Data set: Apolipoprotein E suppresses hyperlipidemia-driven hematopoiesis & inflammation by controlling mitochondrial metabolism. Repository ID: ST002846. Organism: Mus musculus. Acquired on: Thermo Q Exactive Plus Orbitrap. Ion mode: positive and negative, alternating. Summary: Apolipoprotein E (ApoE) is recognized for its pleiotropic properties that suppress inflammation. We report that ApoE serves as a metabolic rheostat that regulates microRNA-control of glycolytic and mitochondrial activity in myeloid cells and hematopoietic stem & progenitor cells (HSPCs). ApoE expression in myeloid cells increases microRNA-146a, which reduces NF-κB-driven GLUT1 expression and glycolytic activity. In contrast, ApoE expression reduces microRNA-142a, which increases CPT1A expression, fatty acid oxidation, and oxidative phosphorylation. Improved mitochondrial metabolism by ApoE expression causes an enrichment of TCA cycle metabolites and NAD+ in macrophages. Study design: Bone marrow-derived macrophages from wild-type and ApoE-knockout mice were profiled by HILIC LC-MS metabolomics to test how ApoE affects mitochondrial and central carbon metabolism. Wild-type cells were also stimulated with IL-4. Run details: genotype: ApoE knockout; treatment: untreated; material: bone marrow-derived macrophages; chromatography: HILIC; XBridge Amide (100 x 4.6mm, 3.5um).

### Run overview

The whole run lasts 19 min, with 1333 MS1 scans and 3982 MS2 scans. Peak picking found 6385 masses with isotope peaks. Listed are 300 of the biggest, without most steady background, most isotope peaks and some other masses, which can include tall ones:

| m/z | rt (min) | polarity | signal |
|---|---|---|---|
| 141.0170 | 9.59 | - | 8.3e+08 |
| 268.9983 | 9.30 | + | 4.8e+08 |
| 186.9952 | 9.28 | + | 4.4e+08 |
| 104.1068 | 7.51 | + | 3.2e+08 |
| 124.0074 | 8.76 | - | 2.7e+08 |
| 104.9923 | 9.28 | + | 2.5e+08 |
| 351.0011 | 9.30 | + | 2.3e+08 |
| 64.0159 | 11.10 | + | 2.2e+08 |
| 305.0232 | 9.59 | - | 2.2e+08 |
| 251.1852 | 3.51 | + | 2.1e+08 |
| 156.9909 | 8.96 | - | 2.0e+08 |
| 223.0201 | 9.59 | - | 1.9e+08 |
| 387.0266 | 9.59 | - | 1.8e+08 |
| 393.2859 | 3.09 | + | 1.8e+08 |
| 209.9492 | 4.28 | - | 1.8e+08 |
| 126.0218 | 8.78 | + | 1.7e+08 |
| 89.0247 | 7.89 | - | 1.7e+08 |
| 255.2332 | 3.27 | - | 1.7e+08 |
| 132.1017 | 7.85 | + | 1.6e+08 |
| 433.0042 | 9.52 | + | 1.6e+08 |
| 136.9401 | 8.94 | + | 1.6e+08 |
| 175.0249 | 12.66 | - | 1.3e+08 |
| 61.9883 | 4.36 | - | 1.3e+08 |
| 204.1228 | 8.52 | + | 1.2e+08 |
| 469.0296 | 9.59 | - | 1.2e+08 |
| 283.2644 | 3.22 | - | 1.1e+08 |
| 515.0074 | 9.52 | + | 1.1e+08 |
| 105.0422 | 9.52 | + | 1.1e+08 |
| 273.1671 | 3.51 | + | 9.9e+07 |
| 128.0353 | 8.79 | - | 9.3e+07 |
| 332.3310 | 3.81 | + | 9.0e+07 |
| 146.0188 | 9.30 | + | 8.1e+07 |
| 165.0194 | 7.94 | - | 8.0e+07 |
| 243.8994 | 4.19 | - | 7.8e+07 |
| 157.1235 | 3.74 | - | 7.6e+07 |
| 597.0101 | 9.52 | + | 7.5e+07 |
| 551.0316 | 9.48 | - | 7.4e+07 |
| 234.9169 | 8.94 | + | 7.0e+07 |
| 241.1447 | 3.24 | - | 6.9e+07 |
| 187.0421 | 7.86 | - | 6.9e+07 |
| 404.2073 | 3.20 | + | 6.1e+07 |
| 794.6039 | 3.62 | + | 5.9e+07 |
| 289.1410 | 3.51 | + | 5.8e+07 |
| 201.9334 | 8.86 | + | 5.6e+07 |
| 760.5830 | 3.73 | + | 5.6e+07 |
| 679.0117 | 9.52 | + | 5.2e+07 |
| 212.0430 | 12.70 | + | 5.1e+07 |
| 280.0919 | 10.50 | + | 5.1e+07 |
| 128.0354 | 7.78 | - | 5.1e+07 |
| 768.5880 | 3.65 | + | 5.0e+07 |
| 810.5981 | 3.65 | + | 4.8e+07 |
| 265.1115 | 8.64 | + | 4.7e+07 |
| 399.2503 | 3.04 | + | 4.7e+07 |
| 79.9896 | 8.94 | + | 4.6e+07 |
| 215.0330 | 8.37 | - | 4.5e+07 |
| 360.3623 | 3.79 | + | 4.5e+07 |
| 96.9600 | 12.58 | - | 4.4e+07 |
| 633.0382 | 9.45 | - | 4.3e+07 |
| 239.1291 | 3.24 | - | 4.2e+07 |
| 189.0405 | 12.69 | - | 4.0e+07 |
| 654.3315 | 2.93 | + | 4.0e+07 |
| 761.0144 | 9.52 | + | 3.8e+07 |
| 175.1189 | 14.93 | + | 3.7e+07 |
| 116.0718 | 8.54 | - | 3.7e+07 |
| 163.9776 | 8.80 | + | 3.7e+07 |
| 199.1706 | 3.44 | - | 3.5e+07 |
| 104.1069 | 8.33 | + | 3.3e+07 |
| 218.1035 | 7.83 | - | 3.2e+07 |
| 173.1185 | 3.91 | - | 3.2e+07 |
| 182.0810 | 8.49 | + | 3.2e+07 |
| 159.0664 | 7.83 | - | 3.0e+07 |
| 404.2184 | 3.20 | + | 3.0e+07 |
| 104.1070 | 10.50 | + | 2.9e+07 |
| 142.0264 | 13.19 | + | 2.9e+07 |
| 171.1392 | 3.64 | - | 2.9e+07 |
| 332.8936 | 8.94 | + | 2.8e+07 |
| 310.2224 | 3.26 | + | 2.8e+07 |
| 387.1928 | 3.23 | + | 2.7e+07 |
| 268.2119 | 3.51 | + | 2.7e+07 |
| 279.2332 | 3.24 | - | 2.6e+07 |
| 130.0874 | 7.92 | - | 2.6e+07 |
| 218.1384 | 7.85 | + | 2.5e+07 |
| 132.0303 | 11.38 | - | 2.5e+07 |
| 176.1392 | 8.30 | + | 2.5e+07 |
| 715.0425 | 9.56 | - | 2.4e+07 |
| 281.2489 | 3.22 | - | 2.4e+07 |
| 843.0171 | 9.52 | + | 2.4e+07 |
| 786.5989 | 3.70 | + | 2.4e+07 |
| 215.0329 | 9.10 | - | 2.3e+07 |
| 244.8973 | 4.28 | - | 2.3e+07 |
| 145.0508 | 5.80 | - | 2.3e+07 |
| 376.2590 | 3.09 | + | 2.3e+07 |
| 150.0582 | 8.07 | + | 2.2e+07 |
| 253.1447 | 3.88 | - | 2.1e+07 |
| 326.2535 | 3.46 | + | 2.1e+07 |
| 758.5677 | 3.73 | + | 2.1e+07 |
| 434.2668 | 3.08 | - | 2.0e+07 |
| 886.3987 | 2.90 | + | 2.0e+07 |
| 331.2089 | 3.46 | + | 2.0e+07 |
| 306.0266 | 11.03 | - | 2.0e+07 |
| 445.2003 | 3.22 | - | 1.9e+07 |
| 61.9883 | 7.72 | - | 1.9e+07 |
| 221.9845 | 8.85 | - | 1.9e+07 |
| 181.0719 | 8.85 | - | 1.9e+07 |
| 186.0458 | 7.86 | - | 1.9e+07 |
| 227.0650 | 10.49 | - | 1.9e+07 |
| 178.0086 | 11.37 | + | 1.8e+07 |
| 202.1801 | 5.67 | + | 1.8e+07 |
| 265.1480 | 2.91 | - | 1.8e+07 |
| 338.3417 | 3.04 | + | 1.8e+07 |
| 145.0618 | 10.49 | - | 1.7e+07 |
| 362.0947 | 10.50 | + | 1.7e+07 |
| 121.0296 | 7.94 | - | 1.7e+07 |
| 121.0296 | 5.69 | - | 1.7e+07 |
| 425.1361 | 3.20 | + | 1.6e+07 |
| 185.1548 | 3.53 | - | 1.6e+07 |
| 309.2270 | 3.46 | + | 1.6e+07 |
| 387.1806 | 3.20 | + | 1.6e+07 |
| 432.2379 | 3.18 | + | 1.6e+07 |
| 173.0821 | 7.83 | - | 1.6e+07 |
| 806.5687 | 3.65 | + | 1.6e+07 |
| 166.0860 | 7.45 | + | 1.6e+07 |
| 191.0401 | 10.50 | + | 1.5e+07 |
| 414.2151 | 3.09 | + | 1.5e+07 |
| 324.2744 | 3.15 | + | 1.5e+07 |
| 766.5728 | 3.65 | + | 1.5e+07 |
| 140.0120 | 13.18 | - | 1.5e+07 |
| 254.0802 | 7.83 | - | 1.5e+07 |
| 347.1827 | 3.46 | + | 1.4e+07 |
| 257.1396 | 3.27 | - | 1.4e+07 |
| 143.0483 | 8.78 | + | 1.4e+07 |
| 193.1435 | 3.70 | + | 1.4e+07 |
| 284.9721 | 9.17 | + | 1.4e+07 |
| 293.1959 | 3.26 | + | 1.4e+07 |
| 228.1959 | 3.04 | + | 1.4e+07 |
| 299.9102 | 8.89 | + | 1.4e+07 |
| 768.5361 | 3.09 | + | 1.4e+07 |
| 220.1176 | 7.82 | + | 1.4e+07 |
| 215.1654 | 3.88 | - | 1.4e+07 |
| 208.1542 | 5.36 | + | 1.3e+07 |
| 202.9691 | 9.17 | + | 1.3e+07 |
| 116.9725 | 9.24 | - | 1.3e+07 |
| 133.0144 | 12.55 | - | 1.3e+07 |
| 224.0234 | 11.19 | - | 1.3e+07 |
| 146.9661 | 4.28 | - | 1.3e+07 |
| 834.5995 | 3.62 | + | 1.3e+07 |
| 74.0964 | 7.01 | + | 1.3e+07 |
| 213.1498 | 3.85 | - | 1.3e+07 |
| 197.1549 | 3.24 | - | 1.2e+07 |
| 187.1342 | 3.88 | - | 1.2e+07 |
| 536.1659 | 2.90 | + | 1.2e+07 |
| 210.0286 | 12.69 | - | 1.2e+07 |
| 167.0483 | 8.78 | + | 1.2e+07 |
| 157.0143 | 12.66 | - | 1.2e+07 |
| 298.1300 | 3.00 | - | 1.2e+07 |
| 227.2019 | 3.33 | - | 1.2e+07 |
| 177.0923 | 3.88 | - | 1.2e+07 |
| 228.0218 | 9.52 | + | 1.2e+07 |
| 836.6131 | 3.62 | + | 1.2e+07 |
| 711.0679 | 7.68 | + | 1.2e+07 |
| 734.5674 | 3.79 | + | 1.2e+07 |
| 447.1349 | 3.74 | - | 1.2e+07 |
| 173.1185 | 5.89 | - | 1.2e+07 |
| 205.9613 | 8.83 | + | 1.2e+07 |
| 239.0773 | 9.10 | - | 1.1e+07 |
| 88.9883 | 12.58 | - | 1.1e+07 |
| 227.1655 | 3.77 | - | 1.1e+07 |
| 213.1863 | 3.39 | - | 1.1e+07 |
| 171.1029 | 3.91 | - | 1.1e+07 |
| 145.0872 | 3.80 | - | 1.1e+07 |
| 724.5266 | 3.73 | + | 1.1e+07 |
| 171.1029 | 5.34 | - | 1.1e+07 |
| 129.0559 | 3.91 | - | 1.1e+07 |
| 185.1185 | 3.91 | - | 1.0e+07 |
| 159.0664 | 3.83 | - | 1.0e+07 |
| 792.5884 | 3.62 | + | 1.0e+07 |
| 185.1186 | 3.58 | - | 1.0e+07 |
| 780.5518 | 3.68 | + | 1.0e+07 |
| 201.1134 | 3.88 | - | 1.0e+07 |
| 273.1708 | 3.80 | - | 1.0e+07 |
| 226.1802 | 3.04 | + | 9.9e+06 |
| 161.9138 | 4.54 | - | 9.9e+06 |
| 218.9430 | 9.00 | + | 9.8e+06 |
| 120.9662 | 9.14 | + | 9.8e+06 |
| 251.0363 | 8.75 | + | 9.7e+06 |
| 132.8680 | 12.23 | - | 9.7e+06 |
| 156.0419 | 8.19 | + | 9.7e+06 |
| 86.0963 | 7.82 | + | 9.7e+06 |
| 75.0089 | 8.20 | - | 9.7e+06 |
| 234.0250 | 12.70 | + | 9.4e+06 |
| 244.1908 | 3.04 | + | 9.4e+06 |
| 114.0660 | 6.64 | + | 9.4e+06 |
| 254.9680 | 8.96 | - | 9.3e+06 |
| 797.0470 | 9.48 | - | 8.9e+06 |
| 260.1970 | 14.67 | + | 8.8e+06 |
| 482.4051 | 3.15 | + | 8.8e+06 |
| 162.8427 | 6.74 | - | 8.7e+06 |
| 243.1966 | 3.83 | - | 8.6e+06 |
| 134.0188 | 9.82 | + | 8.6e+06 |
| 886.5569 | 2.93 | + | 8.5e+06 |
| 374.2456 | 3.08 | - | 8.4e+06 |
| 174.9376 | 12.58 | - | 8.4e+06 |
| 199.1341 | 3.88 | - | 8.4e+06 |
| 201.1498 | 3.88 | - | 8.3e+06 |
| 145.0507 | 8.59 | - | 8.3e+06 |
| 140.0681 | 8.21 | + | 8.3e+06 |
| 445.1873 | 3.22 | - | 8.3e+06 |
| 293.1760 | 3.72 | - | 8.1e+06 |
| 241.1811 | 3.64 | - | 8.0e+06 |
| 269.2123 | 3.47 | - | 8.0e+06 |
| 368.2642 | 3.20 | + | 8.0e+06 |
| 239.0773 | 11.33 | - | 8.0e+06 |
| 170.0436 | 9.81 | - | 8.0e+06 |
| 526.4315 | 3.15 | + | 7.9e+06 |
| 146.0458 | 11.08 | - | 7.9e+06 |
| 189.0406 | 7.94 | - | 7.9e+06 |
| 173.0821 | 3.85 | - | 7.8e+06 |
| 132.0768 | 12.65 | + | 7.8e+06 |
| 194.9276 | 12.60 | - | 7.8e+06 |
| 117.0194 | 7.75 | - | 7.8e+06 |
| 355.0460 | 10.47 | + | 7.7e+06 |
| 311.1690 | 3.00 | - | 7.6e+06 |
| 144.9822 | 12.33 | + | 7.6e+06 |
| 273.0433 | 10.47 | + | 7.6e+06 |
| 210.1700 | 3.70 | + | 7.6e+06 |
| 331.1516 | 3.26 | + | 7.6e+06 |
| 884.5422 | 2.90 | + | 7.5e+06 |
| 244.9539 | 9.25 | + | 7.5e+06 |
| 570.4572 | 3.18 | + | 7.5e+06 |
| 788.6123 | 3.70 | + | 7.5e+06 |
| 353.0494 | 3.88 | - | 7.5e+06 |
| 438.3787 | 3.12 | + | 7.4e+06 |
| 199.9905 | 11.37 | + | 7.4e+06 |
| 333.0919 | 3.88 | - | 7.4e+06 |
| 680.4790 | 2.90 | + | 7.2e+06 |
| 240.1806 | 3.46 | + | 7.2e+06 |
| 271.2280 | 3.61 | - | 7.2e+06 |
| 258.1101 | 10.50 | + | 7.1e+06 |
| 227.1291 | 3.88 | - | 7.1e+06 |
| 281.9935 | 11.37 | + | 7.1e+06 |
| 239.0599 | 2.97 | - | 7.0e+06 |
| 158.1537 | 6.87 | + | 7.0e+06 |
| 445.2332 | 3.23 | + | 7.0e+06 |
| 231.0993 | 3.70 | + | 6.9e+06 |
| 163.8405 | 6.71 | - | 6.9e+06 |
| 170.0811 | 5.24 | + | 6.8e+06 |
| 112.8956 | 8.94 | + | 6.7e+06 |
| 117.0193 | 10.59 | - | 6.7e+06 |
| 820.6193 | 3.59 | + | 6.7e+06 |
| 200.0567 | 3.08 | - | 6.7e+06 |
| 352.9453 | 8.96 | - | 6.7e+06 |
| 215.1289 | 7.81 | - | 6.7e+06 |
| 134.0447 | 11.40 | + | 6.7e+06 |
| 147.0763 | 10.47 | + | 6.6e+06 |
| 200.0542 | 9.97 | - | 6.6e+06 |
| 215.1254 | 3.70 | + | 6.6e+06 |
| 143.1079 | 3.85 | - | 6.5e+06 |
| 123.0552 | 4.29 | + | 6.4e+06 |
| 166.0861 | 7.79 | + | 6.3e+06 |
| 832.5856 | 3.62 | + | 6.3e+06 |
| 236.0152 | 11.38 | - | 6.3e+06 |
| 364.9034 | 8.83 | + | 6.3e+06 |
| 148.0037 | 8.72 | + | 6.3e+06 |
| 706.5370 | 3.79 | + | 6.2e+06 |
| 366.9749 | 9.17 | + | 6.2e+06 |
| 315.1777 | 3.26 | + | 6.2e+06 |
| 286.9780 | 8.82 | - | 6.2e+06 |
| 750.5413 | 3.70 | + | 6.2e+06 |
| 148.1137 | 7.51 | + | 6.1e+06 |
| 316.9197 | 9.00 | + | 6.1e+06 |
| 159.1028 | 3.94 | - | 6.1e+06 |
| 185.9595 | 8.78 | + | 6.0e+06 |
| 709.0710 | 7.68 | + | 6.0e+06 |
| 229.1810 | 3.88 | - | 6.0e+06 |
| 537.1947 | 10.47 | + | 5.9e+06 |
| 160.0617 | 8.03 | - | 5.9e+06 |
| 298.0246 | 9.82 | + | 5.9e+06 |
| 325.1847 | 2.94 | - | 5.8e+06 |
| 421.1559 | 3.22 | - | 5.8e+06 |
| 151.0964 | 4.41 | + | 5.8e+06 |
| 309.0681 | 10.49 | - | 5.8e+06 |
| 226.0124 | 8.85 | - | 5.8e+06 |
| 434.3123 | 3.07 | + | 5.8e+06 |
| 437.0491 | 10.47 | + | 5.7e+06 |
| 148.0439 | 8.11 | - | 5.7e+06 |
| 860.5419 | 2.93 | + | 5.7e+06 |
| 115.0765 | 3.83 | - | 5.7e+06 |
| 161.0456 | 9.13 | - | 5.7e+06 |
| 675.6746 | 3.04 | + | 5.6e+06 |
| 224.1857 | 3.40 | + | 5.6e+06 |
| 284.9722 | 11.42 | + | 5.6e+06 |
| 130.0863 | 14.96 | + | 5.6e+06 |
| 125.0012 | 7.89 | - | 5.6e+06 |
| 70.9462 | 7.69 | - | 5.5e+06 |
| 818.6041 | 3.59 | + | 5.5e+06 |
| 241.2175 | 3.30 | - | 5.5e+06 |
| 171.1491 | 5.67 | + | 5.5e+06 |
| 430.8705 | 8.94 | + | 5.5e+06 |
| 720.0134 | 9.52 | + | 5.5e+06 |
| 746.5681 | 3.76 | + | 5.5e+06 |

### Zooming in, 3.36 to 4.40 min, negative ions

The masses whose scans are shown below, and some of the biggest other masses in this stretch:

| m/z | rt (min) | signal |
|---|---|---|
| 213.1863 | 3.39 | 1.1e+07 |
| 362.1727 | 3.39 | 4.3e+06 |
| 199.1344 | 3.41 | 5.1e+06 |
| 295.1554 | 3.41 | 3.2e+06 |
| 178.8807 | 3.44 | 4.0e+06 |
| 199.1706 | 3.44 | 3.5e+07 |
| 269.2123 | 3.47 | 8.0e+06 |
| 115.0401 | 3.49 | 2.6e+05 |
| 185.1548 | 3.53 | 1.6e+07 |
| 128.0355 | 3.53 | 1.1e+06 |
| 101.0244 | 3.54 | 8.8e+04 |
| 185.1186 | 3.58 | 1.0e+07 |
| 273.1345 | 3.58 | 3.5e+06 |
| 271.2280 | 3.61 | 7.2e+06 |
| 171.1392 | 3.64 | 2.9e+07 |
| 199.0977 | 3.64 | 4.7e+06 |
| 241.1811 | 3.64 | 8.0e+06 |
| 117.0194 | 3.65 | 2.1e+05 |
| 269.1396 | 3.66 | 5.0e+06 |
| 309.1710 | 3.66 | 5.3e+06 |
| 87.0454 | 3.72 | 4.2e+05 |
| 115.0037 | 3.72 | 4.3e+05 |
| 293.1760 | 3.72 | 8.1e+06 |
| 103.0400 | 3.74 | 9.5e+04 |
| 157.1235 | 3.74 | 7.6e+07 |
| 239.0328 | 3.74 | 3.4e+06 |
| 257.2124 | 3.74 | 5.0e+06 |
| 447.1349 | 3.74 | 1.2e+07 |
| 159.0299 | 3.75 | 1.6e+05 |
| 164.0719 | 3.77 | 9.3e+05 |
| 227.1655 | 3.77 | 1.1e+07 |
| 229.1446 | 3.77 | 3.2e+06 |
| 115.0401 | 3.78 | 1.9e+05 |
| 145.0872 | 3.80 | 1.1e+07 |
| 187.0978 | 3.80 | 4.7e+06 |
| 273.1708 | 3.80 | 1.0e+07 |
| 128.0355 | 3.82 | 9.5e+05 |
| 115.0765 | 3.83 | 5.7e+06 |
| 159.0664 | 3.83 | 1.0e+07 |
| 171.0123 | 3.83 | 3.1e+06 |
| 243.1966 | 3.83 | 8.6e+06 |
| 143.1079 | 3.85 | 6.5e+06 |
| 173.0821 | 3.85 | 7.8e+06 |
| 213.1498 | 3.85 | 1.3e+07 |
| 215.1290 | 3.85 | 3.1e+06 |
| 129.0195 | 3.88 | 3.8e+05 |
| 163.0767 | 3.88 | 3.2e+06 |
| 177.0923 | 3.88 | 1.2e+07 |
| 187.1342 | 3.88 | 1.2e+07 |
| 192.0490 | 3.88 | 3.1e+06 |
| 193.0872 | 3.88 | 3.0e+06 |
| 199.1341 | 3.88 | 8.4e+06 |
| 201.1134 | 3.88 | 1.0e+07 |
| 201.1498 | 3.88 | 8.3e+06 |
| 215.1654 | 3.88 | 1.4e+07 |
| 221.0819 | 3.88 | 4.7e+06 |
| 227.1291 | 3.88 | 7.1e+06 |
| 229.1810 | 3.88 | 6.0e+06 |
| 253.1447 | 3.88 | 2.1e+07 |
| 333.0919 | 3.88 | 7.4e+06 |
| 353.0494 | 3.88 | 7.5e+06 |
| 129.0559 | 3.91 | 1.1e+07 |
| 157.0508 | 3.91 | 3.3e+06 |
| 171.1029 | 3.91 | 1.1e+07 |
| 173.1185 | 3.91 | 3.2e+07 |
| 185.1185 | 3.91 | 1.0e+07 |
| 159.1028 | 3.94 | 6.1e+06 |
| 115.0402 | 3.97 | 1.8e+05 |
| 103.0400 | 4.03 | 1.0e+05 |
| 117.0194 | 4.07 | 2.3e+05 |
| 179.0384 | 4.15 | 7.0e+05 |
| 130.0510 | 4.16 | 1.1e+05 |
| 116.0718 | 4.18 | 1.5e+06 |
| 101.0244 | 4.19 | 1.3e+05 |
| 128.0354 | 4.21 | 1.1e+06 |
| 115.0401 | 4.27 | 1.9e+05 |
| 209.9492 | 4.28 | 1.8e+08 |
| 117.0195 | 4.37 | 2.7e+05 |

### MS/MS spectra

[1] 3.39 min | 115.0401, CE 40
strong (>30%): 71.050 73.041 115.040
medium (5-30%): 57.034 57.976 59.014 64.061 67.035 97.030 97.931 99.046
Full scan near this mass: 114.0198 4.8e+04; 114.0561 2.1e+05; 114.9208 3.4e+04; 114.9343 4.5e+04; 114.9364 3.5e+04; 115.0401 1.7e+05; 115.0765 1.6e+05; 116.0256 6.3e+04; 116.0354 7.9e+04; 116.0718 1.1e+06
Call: Composition C5H7O3-; not identified further. Confidence 1.00.
Peak assignments:
  57.034 C3H5O- loss of C2H2O2
  59.014 C2H3O2- loss of C3H4O
  71.050 C4H7O- loss of CO2
  97.030 C5H5O2- loss of H2O
  115.040 precursor

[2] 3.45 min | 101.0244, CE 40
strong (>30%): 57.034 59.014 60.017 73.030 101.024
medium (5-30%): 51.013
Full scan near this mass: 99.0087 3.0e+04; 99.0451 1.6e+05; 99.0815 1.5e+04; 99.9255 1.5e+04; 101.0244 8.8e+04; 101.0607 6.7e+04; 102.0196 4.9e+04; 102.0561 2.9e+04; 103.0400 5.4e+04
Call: Composition C4H5O3-; not identified further. Confidence 1.00.
Peak assignments:
  57.034 C3H5O- loss of CO2
  59.014 C2H3O2- loss of C2H2O
  73.030 C3H5O2- loss of CO
  101.024 precursor

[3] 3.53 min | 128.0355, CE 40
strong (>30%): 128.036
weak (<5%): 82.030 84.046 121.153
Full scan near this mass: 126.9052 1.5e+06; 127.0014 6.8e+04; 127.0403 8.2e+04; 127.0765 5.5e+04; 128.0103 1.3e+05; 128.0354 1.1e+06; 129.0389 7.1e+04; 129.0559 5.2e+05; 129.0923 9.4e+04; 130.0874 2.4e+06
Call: Composition C5H6NO3-; not identified further. Confidence 1.00.
Peak assignments:
  82.030 C4H4NO- loss of CH2O2
  84.046 C4H6NO- loss of CO2
  128.036 precursor

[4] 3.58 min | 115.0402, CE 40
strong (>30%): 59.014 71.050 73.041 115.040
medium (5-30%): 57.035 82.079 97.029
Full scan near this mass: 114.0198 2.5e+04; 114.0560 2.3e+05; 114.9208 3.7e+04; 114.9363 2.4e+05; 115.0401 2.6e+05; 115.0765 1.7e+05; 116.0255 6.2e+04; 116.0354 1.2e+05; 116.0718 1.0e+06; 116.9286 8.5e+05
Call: Composition C5H7O3-; not identified further. Confidence 1.00.
Peak assignments:
  57.035 C3H5O- loss of C2H2O2
  59.014 C2H3O2- loss of C3H4O
  71.050 C4H7O- loss of CO2
  97.029 C5H5O2- loss of H2O
  115.040 precursor

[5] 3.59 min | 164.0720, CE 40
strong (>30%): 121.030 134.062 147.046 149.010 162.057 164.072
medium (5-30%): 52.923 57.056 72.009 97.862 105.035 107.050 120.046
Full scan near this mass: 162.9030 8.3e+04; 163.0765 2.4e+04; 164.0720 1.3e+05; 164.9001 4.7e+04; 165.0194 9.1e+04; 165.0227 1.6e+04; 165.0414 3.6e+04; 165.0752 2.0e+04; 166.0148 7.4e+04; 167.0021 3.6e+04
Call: Likely formula C9H11NO2 ([M-H]-, ion C9H10NO2-). Confidence 0.98.
Peak assignments:
  72.009 C2H2NO2- loss of C7H8
  105.035 C7H5O- loss of C2H5NO
  107.050 C7H7O- loss of C2H3NO
  120.046 C7H6NO- loss of C2H4O
  121.030 C7H5O2- loss of C2H5N
  134.062 C8H8NO- loss of CH2O
  147.046 C9H7O2- loss of NH3
  164.072 precursor
Possible structures for C9H11NO2 [M-H]- (probability):
  N-(2-Hydroxyethyl)benzamide, O=C(NCCO)c1ccccc1: 36%
  Phenylalanine, NC(Cc1ccccc1)C(=O)O: 5%
  other: 59%

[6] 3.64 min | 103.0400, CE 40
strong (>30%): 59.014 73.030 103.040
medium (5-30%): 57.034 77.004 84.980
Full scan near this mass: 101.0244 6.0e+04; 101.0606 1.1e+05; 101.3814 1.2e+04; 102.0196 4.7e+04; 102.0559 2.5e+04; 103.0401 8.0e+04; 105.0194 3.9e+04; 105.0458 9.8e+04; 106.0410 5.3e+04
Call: Composition C4H7O3-; not identified further. Confidence 1.00. Likely class: Organooxygen compounds.
Peak assignments:
  57.034 C3H5O- loss of CH2O2
  59.014 C2H3O2- loss of C2H4O
  73.030 C3H5O2- loss of CH2O
  103.040 precursor

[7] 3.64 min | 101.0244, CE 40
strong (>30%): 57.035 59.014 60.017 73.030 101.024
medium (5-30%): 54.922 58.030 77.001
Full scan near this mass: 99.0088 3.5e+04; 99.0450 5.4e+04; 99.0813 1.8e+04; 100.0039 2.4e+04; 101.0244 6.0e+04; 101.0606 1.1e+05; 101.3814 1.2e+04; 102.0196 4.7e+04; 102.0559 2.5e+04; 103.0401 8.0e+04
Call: Composition C4H5O3-; not identified further. Confidence 1.00.
Peak assignments:
  57.035 C3H5O- loss of CO2
  59.014 C2H3O2- loss of C2H2O
  73.030 C3H5O2- loss of CO
  101.024 precursor

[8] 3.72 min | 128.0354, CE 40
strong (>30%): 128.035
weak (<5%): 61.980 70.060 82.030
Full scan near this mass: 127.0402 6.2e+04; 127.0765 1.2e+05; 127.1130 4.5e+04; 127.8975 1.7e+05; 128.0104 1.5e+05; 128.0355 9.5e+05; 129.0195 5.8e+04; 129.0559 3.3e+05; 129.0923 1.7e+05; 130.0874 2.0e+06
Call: Composition C5H6NO3-; not identified further. Confidence 1.00.
Peak assignments:
  82.030 C4H4NO- loss of CH2O2
  128.035 precursor

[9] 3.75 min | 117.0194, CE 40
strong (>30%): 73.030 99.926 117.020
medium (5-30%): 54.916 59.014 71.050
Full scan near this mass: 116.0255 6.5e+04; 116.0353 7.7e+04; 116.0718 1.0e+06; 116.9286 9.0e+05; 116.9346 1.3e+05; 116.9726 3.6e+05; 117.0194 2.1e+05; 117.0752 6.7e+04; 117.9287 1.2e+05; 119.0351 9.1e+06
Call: Composition C4H5O4-; not identified further. Confidence 1.00.
Peak assignments:
  59.014 C2H3O2- loss of C2H2O2
  73.030 C3H5O2- loss of CO2
  117.020 precursor

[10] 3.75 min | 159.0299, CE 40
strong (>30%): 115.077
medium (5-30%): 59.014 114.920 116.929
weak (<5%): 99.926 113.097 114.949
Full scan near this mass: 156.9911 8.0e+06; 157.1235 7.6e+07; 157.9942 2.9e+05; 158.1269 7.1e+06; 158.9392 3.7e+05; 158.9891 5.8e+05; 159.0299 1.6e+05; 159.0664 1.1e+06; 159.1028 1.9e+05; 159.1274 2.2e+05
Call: Composition C6H7O5-; not identified further. Much of the strong signal is not assigned to this ion. The spectrum may be mixed.

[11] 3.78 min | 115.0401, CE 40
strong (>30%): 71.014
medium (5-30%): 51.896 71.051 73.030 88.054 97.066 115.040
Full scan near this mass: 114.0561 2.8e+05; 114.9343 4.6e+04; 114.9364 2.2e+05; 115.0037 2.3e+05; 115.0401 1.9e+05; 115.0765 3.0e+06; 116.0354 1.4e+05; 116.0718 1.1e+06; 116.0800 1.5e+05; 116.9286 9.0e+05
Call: Composition C5H7O3-; not identified further. Confidence 0.99.
Peak assignments:
  71.014 C3H3O2- loss of C2H4O
  71.051 C4H7O- loss of CO2
  73.030 C3H5O2- loss of C2H2O
  115.040 precursor

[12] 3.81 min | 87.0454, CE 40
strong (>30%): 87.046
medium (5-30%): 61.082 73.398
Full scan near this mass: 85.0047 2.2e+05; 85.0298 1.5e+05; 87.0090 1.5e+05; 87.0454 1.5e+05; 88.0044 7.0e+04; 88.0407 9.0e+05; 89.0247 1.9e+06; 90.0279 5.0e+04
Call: Ion formula probably C4H7O2-. Possibly formed in the source. The spectrum may be mixed.

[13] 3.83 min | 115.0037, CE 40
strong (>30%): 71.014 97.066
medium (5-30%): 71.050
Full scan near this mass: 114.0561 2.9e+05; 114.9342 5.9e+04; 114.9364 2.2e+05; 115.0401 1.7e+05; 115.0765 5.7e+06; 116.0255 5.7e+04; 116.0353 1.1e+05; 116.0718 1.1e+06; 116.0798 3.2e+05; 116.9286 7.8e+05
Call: Likely formula C4H4O4 ([M-H]-, ion C4H3O4-). Confidence 0.98.
Peak assignments:
  71.014 C3H3O2- loss of CO2
Possible structures for C4H4O4 [M-H]- (probability):
  Fumaric acid, O=C(O)C=CC(=O)O: 34%
  3-hydroxy-4-oxobut-2-enoic acid, O=CC(O)=CC(=O)O: 10%
  2-formyl-3-hydroxyprop-2-enoic acid, O=CC(=CO)C(=O)O: 8%
  other: 48%

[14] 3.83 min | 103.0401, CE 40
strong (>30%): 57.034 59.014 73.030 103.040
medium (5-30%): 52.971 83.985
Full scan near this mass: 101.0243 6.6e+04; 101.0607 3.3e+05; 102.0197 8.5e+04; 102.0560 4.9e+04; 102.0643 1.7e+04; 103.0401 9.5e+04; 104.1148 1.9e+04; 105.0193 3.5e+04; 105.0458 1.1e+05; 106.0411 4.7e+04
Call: Composition C4H7O3-; not identified further. Confidence 1.00.
Peak assignments:
  57.034 C3H5O- loss of CH2O2
  59.014 C2H3O2- loss of C2H4O
  73.030 C3H5O2- loss of CH2O
  103.040 precursor

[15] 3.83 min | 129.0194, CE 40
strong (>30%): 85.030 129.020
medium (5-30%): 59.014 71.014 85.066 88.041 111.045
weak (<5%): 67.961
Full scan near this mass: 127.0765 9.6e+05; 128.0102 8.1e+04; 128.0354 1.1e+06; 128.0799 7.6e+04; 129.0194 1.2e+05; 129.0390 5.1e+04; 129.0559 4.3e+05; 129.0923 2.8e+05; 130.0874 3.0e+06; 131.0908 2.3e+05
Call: Likely formula C5H6O4 ([M-H]-, ion C5H5O4-). Confidence 0.97.
Peak assignments:
  59.014 C2H3O2- loss of C3H2O2
  71.014 C3H3O2- loss of C2H2O2
  85.030 C4H5O2- loss of CO2
  129.020 precursor
Possible structures for C5H6O4 [M-H]- (probability):
  Itaconic acid, C=C(CC(=O)O)C(=O)O: 20%
  3-hydroxy-4-oxopent-2-enoic acid, CC(=O)C(O)=CC(=O)O: 4%
  other: 76%

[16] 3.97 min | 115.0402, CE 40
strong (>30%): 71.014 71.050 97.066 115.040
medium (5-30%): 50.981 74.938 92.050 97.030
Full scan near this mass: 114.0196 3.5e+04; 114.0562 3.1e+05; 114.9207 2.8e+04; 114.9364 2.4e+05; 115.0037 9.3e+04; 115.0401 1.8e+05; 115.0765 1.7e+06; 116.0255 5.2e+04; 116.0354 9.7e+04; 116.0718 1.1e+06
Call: Composition C5H7O3-; not identified further. Confidence 0.99.
Peak assignments:
  71.014 C3H3O2- loss of C2H4O
  71.050 C4H7O- loss of CO2
  97.030 C5H5O2- loss of H2O
  115.040 precursor

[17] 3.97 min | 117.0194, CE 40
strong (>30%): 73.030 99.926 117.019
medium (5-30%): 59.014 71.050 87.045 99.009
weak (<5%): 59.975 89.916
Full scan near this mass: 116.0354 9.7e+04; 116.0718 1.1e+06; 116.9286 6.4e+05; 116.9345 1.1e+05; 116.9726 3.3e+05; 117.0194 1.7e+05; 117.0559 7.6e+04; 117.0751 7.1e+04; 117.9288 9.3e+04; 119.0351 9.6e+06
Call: Composition C4H5O4-; not identified further. Confidence 1.00.
Peak assignments:
  59.014 C2H3O2- loss of C2H2O2
  73.030 C3H5O2- loss of CO2
  99.009 C4H3O3- loss of H2O
  117.019 precursor

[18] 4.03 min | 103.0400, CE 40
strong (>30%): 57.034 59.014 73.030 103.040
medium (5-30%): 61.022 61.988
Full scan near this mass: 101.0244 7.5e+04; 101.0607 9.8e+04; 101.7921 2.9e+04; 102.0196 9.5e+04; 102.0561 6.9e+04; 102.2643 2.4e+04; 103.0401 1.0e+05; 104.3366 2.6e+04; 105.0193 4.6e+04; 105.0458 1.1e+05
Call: Composition C4H7O3-; not identified further. Confidence 1.00.
Peak assignments:
  57.034 C3H5O- loss of CH2O2
  59.014 C2H3O2- loss of C2H4O
  73.030 C3H5O2- loss of CH2O
  103.040 precursor

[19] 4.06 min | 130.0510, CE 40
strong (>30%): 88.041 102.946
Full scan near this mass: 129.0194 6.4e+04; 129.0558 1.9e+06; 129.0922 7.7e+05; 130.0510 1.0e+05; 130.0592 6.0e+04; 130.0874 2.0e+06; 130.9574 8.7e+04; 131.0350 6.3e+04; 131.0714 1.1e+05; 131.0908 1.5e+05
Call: Composition C5H8NO3-; not identified further. Confidence 0.96. Likely class: Carboxylic acids and derivatives. A better scan would help confirm this. The spectrum may be mixed.
Peak assignments:
  88.041 C3H6NO2- loss of C2H2O

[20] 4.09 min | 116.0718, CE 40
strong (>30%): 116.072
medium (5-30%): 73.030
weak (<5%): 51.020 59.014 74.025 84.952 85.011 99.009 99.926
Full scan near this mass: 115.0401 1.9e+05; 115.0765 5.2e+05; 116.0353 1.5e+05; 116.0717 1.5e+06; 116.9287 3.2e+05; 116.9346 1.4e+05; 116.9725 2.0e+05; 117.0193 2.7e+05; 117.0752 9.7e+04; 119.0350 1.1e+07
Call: Composition C5H10NO2-; not identified further. Confidence 1.00. Likely class: Carboxylic acids and derivatives.
Peak assignments:
  59.014 C2H3O2- loss of C3H7N
  73.030 C3H5O2- loss of C2H5N
  74.025 C2H4NO2- loss of C3H6
  116.072 precursor

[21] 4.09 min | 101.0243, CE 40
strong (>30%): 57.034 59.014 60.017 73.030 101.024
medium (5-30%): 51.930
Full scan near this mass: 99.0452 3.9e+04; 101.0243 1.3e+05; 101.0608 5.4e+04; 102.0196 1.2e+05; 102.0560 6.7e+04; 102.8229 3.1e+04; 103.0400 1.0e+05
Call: Composition C4H5O3-; not identified further. Confidence 1.00.
Peak assignments:
  57.034 C3H5O- loss of CO2
  59.014 C2H3O2- loss of C2H2O
  73.030 C3H5O2- loss of CO
  101.024 precursor

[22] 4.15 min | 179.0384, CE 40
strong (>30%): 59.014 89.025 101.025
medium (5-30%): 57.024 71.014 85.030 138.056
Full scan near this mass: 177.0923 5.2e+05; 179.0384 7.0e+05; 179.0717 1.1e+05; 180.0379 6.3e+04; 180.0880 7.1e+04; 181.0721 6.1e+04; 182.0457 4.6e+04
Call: Likely formula C6H12O4S ([M-H]-, ion C6H11O4S-). Confidence 0.93. Likely class: Organooxygen compounds.
Peak assignments:
  59.014 C2H3O2-
  71.014 C3H3O2-
  85.030 C4H5O2- loss of C2H6O2S
  89.025 C3H5O3- loss of C3H6OS
  101.025 C4H5O3- loss of C2H6OS

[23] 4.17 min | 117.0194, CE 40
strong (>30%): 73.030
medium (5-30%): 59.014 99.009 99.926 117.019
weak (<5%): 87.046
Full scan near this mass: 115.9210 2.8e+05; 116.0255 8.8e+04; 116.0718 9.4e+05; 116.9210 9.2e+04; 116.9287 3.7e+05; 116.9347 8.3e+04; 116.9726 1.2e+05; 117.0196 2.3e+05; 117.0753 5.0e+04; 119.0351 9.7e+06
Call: Composition C4H5O4-; not identified further. Confidence 1.00.
Peak assignments:
  59.014 C2H3O2- loss of C2H2O2
  73.030 C3H5O2- loss of CO2
  99.009 C4H3O3- loss of H2O
  117.019 precursor

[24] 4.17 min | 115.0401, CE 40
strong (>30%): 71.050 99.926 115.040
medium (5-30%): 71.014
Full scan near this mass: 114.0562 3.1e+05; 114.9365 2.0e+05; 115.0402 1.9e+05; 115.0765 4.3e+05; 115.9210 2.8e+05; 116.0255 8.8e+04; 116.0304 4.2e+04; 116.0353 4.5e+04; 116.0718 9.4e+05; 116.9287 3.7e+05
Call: Composition C5H7O3-; not identified further. Confidence 1.00.
Peak assignments:
  71.014 C3H3O2- loss of C2H4O
  71.050 C4H7O- loss of CO2
  115.040 precursor

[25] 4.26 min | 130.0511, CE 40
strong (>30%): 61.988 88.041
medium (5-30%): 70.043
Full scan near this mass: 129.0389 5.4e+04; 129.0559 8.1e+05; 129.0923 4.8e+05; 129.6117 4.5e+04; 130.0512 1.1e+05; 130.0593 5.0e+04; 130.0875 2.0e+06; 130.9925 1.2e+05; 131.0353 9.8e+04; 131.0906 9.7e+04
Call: Composition C5H8NO3-; not identified further. Confidence 0.98.
Peak assignments:
  88.041 C3H6NO2- loss of C2H2O

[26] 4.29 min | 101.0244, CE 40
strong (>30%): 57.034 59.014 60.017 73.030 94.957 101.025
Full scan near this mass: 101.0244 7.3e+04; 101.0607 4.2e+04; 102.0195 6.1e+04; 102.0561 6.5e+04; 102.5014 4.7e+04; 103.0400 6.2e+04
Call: Composition C4H5O3-; not identified further. Confidence 1.00.
Peak assignments:
  57.034 C3H5O- loss of CO2
  59.014 C2H3O2- loss of C2H2O
  73.030 C3H5O2- loss of CO
  101.025 precursor

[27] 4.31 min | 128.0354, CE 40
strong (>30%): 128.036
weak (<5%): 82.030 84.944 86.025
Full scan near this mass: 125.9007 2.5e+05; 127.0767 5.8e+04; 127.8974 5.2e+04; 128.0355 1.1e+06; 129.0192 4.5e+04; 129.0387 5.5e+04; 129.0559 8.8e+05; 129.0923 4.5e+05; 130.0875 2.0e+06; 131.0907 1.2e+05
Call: Composition C5H6NO3-; not identified further. Confidence 1.00.
Peak assignments:
  82.030 C4H4NO- loss of CH2O2
  86.025 C3H4NO2- loss of C2H2O
  128.036 precursor

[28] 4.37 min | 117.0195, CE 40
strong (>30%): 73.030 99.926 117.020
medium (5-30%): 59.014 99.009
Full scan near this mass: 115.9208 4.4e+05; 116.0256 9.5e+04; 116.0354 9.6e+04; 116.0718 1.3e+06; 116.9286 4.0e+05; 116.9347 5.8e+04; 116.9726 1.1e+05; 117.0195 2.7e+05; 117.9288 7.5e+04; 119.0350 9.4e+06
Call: Composition C4H5O4-; not identified further. Confidence 1.00.
Peak assignments:
  59.014 C2H3O2- loss of C2H2O2
  73.030 C3H5O2- loss of CO2
  99.009 C4H3O3- loss of H2O
  117.020 precursor

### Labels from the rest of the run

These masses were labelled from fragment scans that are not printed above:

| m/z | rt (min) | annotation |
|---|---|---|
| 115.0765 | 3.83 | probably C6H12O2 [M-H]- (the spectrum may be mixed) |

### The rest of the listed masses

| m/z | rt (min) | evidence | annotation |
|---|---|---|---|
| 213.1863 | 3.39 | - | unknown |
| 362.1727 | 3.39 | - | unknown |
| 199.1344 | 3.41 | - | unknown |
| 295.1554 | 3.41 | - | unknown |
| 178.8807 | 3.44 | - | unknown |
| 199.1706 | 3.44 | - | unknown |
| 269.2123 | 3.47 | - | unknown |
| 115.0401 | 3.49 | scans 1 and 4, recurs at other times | C5H7O3- (perhaps background, or a peak's tail) |
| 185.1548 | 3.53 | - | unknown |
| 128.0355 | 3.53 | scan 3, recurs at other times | C5H6NO3- (perhaps background, or a peak's tail) |
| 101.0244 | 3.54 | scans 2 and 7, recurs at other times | C4H5O3- (perhaps background, or a peak's tail) |
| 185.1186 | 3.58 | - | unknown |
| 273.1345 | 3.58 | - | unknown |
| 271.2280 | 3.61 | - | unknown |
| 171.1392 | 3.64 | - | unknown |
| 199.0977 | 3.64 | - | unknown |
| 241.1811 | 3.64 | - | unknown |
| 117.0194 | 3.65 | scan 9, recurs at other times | C4H5O4- (perhaps background, or a peak's tail) |
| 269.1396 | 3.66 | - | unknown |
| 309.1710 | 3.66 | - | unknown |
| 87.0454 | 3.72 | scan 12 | tentatively C4H7O2- (the spectrum may be mixed) |
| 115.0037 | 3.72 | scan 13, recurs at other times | probably C4H4O4 [M-H]- (perhaps background, or a peak's tail) |
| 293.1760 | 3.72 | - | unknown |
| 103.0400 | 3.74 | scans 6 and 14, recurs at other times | C4H7O3- (perhaps background, or a peak's tail) |
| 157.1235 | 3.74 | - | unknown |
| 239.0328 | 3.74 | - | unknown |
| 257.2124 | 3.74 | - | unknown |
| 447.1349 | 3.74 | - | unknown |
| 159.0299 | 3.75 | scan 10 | probably C6H7O5- (the spectrum may be mixed) |
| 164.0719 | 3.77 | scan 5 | probably C9H11NO2 [M-H]- |
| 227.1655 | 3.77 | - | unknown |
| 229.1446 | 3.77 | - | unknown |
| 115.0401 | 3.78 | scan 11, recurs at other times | C5H7O3- (perhaps background, or a peak's tail) |
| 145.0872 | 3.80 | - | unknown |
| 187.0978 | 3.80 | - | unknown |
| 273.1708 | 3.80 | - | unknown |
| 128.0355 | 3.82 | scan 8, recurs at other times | C5H6NO3- (perhaps background, or a peak's tail) |
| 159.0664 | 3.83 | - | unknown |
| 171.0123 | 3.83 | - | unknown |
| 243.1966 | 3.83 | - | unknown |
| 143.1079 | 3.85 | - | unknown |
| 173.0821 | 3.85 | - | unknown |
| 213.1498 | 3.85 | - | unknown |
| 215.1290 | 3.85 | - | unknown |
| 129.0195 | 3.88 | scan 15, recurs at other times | probably C5H6O4 [M-H]- (perhaps background, or a peak's tail) |
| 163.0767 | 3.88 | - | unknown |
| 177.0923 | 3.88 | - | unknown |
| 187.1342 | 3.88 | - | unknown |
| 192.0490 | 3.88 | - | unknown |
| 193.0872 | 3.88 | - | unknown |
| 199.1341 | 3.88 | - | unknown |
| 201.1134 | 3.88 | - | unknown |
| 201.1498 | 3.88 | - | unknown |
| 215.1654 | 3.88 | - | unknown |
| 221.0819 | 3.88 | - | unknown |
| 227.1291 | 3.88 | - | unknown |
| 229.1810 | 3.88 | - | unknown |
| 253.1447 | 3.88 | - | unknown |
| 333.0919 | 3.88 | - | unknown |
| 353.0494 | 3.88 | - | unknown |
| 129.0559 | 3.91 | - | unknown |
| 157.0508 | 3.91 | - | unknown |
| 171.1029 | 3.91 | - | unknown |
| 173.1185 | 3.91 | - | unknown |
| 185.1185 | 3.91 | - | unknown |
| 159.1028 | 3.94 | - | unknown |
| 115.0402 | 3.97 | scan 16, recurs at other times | C5H7O3- (perhaps background, or a peak's tail) |
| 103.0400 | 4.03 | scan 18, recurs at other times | C4H7O3- (perhaps background, or a peak's tail) |
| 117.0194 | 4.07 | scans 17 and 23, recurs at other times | C4H5O4- (perhaps background, or a peak's tail) |
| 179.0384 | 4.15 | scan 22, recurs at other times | probably C6H12O4S [M-H]- (perhaps background, or a peak's tail) |
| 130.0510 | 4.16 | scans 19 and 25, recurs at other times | probably C5H8NO3- (the spectrum may be mixed) (perhaps background, or a peak's tail) |
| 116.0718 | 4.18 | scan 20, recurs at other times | C5H10NO2- (perhaps background, or a peak's tail) |
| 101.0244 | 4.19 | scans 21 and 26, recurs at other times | C4H5O3- (perhaps background, or a peak's tail) |
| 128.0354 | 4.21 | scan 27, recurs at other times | C5H6NO3- (perhaps background, or a peak's tail) |
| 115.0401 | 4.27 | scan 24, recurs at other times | C5H7O3- (perhaps background, or a peak's tail) |
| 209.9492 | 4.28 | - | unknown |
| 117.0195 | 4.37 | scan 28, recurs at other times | C4H5O4- (perhaps background, or a peak's tail) |